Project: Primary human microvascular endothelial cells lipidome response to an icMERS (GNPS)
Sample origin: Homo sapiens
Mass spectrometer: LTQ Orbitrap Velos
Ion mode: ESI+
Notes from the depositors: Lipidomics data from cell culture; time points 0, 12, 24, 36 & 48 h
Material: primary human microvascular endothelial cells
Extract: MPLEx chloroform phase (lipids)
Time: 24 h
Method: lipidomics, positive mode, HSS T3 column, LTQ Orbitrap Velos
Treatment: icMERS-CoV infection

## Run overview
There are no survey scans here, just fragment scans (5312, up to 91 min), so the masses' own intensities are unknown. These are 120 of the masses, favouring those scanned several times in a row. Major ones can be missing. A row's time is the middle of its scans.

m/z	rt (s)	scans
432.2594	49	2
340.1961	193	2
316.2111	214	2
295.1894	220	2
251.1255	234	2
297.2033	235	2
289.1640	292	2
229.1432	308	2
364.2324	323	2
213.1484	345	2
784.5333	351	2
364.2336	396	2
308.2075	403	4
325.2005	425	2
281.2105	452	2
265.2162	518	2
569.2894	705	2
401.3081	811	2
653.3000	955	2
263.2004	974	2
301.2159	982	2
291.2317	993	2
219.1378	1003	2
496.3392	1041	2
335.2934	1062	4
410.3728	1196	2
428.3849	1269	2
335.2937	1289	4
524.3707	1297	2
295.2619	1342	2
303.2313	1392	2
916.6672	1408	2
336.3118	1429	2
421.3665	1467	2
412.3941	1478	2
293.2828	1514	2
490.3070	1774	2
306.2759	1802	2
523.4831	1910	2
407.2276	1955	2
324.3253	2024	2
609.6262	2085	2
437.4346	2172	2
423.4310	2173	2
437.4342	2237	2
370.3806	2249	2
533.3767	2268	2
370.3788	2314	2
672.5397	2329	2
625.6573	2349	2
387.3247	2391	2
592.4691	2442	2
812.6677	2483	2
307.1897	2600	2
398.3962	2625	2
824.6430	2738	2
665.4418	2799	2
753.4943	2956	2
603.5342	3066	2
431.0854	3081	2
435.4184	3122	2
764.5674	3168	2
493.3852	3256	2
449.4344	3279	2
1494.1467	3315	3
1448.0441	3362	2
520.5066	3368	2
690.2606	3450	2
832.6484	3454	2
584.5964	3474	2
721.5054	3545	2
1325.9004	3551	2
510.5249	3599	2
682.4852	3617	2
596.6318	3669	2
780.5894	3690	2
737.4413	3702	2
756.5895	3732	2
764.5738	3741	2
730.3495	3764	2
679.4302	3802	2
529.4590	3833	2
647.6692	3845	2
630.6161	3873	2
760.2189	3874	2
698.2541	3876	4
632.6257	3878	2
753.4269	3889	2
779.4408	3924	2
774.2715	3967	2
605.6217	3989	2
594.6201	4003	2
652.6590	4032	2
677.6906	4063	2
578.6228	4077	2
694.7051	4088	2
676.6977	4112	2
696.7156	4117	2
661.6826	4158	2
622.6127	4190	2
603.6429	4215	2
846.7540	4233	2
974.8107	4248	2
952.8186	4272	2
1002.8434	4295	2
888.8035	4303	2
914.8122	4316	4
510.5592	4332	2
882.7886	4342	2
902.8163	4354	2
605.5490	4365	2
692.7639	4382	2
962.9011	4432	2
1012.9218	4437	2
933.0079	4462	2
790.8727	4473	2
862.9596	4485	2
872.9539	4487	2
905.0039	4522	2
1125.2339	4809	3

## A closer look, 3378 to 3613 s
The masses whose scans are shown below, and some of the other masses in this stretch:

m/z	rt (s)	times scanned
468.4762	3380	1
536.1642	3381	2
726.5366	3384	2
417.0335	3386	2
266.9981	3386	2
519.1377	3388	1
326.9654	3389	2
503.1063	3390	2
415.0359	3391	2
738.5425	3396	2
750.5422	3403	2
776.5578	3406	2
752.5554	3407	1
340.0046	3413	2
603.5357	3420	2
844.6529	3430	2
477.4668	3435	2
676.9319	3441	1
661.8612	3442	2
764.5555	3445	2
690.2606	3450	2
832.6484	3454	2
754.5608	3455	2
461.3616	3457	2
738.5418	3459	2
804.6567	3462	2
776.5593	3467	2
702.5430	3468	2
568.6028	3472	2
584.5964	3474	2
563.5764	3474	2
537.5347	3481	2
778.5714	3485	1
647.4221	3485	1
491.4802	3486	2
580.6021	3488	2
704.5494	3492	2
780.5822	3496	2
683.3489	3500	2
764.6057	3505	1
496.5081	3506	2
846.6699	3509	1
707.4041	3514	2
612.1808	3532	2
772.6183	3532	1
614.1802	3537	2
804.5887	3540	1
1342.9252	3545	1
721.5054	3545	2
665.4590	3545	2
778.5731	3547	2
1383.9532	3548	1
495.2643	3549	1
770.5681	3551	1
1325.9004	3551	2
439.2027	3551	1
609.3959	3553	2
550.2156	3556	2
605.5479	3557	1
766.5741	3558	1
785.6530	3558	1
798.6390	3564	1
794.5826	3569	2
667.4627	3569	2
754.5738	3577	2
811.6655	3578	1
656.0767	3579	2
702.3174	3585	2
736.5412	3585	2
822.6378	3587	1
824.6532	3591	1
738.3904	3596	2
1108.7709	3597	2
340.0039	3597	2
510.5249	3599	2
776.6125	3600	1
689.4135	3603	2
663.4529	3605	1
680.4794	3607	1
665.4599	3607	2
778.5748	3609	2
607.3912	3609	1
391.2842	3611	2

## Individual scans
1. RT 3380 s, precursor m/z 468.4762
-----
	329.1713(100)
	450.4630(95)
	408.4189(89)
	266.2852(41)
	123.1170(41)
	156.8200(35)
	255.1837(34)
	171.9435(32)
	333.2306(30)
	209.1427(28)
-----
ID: Ion formula probably C30H62NO2+.

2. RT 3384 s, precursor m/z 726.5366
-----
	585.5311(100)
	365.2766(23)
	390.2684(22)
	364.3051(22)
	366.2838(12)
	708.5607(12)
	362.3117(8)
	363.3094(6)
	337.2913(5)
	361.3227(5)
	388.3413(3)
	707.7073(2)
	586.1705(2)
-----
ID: Ion formula probably C41H75NO7P+. The selected precursor is its M+2 isotope peak.

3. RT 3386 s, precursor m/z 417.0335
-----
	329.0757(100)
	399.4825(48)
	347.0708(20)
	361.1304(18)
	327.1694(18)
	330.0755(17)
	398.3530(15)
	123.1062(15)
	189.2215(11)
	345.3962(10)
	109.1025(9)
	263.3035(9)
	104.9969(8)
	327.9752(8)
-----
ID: Likely inorganic or metal-containing ion. This scan alone may not settle the call.

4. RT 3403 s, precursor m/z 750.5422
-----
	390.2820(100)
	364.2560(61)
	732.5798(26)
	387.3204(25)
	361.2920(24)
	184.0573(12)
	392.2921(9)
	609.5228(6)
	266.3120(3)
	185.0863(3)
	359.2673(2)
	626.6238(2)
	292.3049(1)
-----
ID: Ion formula probably C43H77NO7P+. This scan alone may not settle the call.

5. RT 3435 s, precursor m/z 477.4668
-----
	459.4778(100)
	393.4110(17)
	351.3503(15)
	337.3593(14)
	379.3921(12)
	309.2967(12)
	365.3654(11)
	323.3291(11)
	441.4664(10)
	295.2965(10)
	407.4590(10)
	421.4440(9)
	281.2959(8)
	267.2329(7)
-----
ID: Composition C32H61O2+; not identified further. This scan alone may not settle the call. Some main peaks are unassigned, so the spectrum may be mixed.

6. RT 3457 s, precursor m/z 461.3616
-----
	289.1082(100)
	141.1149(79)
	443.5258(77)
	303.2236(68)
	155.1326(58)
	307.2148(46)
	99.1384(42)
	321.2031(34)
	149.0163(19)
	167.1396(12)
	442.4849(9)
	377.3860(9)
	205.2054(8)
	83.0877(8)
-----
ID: Composition C29H49O4+; not identified further. This scan alone may not settle the call. Some main peaks are unassigned, so the spectrum may be mixed.

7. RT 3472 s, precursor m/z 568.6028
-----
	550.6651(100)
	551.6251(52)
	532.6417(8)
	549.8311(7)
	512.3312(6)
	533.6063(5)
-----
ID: Composition C37H78NO2+; not identified further. This scan alone may not settle the call.

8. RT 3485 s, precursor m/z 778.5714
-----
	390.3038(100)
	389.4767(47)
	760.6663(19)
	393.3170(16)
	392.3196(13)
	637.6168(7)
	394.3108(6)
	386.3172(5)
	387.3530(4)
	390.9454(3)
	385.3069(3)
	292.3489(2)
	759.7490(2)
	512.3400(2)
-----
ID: Ion formula probably C45H81NO7P+. This scan alone may not settle the call.
Peaks:
  394.3108 C27H40NO+

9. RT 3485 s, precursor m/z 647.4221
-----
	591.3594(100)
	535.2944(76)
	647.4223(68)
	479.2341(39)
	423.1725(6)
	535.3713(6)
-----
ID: Neutral losses: C4H8 to 591.3594. Ranked ion formulas (unconfirmed): C30H63O14+ 0.30.

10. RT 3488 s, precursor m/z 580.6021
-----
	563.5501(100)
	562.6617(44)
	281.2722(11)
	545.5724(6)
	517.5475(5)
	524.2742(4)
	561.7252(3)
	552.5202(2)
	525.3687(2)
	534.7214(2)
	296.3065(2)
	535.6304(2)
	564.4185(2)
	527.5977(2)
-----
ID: Ion formula probably C38H78NO2+. Some main peaks are unassigned, so the spectrum may be mixed.

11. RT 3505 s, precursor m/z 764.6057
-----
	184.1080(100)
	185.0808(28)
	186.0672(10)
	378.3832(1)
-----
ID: Ion formula probably C45H82NO8+. This scan alone may not settle the call.

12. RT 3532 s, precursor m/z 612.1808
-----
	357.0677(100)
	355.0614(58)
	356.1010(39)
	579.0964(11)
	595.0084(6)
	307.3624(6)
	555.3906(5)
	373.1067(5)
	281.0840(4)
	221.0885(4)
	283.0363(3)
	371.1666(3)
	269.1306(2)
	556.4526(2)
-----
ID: Ranked ion formulas (unconfirmed): C29H30N3O12+ 0.10.

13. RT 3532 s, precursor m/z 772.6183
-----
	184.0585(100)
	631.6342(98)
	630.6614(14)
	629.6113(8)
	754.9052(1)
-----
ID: Ion formula probably C44H87NO7P+.

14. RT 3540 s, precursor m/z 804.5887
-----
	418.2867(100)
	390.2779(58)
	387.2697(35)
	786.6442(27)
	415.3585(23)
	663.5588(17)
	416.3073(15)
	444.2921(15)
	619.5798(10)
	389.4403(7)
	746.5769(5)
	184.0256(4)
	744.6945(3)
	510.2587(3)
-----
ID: Composition C47H83NO7P+; not identified further. This scan alone may not settle the call.
Peaks:
  415.3585 C28H47O2+
  387.2697 C28H35O+

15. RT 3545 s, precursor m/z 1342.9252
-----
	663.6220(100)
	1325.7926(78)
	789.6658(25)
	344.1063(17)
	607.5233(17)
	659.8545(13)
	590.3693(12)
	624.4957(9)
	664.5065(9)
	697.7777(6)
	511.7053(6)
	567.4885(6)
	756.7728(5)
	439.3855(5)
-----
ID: Composition C84H130NO8P2+; not identified further. This ion alone may not settle the call. Some main peaks are unassigned, so the spectrum may be mixed.

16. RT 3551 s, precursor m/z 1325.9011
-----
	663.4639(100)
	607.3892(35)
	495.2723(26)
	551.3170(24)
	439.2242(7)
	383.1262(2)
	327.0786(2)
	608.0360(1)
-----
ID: Composition C84H127O8P2+; not identified further. This ion alone may not settle the call. Some main peaks are unassigned, so the spectrum may be mixed.

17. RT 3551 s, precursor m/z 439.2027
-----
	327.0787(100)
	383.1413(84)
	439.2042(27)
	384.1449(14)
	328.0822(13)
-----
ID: Ion C26H32O4P+, likely [M+H]+ of C26H31O4P; structure open.
Peaks:
  439.2042 C26H32O4P+ (precursor)
  383.1413 C22H24O4P+ loss of C4H8
  327.0787 C18H16O4P+

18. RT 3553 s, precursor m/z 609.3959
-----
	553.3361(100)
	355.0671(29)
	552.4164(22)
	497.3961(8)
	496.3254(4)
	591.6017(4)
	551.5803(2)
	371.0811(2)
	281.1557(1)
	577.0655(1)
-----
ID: Ion formula probably C38H56O4P+. The selected precursor is its M+2 isotope peak.

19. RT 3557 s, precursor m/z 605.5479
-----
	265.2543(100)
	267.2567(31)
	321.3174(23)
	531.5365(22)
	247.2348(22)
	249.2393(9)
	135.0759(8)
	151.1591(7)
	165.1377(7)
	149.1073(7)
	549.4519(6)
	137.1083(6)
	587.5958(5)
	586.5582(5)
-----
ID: Composition C39H73O4+; not identified further. This scan alone may not settle the call.

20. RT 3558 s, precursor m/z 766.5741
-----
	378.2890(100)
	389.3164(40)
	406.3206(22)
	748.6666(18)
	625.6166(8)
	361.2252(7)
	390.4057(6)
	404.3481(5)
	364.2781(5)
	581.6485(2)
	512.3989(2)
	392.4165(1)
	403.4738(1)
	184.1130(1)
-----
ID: Tentatively the lipid PC 36:3 (C44H82NO8P, [M+H-H2O]+).
Peaks:
  389.3164 C22H46O3P+

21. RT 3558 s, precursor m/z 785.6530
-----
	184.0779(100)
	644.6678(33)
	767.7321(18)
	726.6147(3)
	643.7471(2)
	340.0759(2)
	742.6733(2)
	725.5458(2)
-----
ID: Ion formula probably C45H90N2O6P+. Some main peaks are unassigned, so the spectrum may be mixed.

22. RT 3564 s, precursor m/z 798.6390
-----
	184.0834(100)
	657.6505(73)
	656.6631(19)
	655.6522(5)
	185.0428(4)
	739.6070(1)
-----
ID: Ion formula probably C46H89NO7P+. This scan alone may not settle the call.

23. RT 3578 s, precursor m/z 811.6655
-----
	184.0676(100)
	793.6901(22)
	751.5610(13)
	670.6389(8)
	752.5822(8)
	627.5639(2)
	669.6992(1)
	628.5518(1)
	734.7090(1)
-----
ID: Ion formula probably C47H92N2O6P+.

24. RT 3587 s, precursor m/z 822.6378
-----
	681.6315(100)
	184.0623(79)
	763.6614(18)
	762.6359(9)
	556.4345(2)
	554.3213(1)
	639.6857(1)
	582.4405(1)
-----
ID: Ion formula probably C48H89NO7P+. This scan alone may not settle the call.
Peaks:
  681.6315 C43H86O3P+

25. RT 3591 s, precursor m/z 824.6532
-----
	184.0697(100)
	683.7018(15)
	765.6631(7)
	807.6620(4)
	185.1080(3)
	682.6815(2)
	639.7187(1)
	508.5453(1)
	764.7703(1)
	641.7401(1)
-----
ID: Ion formula probably C48H91NO7P+.

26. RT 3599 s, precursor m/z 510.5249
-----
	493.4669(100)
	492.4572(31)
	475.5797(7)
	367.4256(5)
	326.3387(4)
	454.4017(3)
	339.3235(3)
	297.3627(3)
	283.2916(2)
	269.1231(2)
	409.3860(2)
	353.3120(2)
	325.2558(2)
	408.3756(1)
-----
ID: Ion formula probably C33H68NO2+. This scan alone may not settle the call. Some main peaks are unassigned, so the spectrum may be mixed.

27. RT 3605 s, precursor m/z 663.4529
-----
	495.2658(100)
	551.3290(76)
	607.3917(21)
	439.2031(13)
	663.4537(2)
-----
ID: [M+H]+ of C42H63O4P; probably Tris(2,4-di-tert-butylphenyl)phosphate, CC(C)(C)c1ccc(OP(=O)(Oc2ccc(C(C)(C)C)cc2C(C)(C)C)Oc2ccc(C(C)(C)C)cc2C(C)(C)C)c(C(C)(C)C)c1 or a near isomer.
Ranked candidates for C42H63O4P [M+H]+:
  Tris(2,4-di-tert-butylphenyl)phosphate, CC(C)(C)c1ccc(OP(=O)(Oc2ccc(C(C)(C)C)cc2C(C)(C)C)Oc2ccc(C(C)(C)C)cc2C(C)(C)C)c(C(C)(C)C)c1: 0.40
  tris(3,5-ditert-butylphenyl) phosphate, CC(C)(C)c1cc(OP(=O)(Oc2cc(C(C)(C)C)cc(C(C)(C)C)c2)Oc2cc(C(C)(C)C)cc(C(C)(C)C)c2)cc(C(C)(C)C)c1: 0.04
  something else: 0.56
Peaks:
  663.4537 C42H64O4P+ (precursor)
  607.3917 C38H56O4P+ loss of C4H8
  551.3290 C34H48O4P+
  495.2658 C30H40O4P+
  439.2031 C26H32O4P+

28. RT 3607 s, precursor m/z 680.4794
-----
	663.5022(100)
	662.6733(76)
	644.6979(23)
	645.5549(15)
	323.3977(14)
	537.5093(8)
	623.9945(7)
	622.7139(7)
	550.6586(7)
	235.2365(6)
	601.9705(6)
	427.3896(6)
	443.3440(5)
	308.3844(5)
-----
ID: Ion formula probably C42H67NO4P+. This ion alone may not settle the call. Some main peaks are unassigned, so the spectrum may be mixed.

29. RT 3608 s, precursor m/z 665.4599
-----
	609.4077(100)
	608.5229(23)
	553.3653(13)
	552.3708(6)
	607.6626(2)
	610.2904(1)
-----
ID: [M+H]+ of C42H63O4P, probably Tris(2,4-di-tert-butylphenyl)phosphate, CC(C)(C)c1ccc(OP(=O)(Oc2ccc(C(C)(C)C)cc2C(C)(C)C)Oc2ccc(C(C)(C)C)cc2C(C)(C)C)c(C(C)(C)C)c1. The selected precursor is its M+2 isotope peak.

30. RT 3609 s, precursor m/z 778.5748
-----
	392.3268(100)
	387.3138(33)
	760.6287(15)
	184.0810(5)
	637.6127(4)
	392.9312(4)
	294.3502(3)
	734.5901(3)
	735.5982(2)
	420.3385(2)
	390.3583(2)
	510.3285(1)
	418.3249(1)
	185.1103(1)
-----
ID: Composition C45H81NO7P+; not identified further. This scan alone may not settle the call.
Peaks:
  392.3268 C21H47NO3P+
  387.3138 C25H41NO2+•

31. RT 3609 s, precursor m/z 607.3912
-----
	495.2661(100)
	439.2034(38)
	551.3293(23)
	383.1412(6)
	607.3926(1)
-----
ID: Ion C38H56O4P+, likely [M+H]+ of C38H55O4P; structure open.
Ranked candidates for C38H55O4P [M+H]+:
  CC(C)(C)c1ccc(OP(=O)(Oc2ccc(C(C)(C)C)cc2C(C)(C)C)Oc2ccc(C(C)(C)C)cc2C(C)(C)C)cc1 (in silico): 0.16
  (2-tert-butylphenyl) bis(2,4-ditert-butylphenyl) phosphate, CC(C)(C)c1ccc(OP(=O)(Oc2ccccc2C(C)(C)C)Oc2ccc(C(C)(C)C)cc2C(C)(C)C)c(C(C)(C)C)c1: 0.04
  something else: 0.80
Peaks:
  607.3926 C38H56O4P+ (precursor)
  551.3293 C34H48O4P+ loss of C4H8
  495.2661 C30H40O4P+
  439.2034 C26H32O4P+
  383.1412 C22H24O4P+

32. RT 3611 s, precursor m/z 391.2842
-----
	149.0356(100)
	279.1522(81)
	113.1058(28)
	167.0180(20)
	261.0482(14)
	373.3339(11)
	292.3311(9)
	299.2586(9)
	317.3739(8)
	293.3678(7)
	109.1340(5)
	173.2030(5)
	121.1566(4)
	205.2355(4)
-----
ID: Composition C24H39O4+; not identified further. This scan alone may not settle the call. Some main peaks are unassigned, so the spectrum may be mixed.

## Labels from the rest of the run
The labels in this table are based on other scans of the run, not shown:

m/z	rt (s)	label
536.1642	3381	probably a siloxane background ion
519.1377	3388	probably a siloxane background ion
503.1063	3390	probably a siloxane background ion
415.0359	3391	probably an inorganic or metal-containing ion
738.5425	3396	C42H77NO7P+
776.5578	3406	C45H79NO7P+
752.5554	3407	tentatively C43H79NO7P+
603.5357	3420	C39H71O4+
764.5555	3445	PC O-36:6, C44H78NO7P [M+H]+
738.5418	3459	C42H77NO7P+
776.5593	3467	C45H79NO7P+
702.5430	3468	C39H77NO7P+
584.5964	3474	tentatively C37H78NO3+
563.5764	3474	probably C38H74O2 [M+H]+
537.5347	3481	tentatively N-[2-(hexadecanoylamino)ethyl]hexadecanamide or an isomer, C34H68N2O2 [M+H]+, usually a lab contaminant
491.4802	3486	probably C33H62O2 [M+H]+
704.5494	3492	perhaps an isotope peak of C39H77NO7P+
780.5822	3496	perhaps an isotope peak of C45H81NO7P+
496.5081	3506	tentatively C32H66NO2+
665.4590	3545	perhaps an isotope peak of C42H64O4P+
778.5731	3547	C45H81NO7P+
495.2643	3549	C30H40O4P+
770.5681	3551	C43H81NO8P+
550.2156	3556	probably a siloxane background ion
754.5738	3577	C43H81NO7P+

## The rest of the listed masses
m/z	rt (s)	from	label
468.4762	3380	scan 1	tentatively C30H62NO2+
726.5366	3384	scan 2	perhaps an isotope peak of C41H75NO7P+
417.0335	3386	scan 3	probably an inorganic or metal-containing ion
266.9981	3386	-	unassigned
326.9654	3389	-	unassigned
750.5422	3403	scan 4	tentatively C43H77NO7P+
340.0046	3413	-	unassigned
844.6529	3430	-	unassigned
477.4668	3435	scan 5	probably C32H61O2+ (the spectrum may be mixed)
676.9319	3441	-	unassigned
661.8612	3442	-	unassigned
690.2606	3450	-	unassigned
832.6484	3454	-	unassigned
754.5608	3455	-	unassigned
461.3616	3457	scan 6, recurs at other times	probably C29H49O4+ (the spectrum may be mixed) (perhaps background, or a peak's tail)
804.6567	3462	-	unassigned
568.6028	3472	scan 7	probably C37H78NO2+
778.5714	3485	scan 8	tentatively C45H81NO7P+
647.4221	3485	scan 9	unassigned
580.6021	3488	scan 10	tentatively C38H78NO2+ (the spectrum may be mixed)
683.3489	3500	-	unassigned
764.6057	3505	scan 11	tentatively C45H82NO8+
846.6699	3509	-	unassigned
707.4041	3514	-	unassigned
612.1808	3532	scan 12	unassigned
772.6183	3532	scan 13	tentatively C44H87NO7P+
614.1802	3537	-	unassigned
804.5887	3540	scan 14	probably C47H83NO7P+
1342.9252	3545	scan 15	probably C84H130NO8P2+ (the spectrum may be mixed)
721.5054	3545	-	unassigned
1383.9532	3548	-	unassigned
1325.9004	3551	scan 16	probably C84H127O8P2+ (the spectrum may be mixed)
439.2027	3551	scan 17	probably C26H31O4P [M+H]+
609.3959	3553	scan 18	perhaps an isotope peak of C38H56O4P+
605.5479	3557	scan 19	probably C39H73O4+
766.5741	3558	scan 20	tentatively PC 36:3, C44H82NO8P [M+H-H2O]+
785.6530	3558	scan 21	tentatively C45H90N2O6P+ (the spectrum may be mixed)
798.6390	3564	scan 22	tentatively C46H89NO7P+
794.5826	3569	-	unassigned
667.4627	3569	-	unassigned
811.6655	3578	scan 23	tentatively C47H92N2O6P+
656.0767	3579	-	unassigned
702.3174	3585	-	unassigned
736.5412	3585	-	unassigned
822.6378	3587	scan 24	tentatively C48H89NO7P+
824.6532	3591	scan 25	tentatively C48H91NO7P+
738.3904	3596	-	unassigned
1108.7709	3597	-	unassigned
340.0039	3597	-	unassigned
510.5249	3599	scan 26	tentatively C33H68NO2+ (the spectrum may be mixed)
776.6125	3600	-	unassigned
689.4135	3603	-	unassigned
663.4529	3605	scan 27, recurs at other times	likely Tris(2,4-di-tert-butylphenyl)phosphate or an isomer, C42H63O4P [M+H]+, usually a lab contaminant (perhaps background, or a peak's tail)
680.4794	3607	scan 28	tentatively C42H67NO4P+ (the spectrum may be mixed)
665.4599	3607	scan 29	perhaps an isotope peak of C42H64O4P+
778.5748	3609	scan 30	probably C45H81NO7P+
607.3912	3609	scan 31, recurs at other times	probably C38H55O4P [M+H]+ (perhaps background, or a peak's tail)
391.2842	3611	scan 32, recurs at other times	probably C24H39O4+ (the spectrum may be mixed) (perhaps background, or a peak's tail)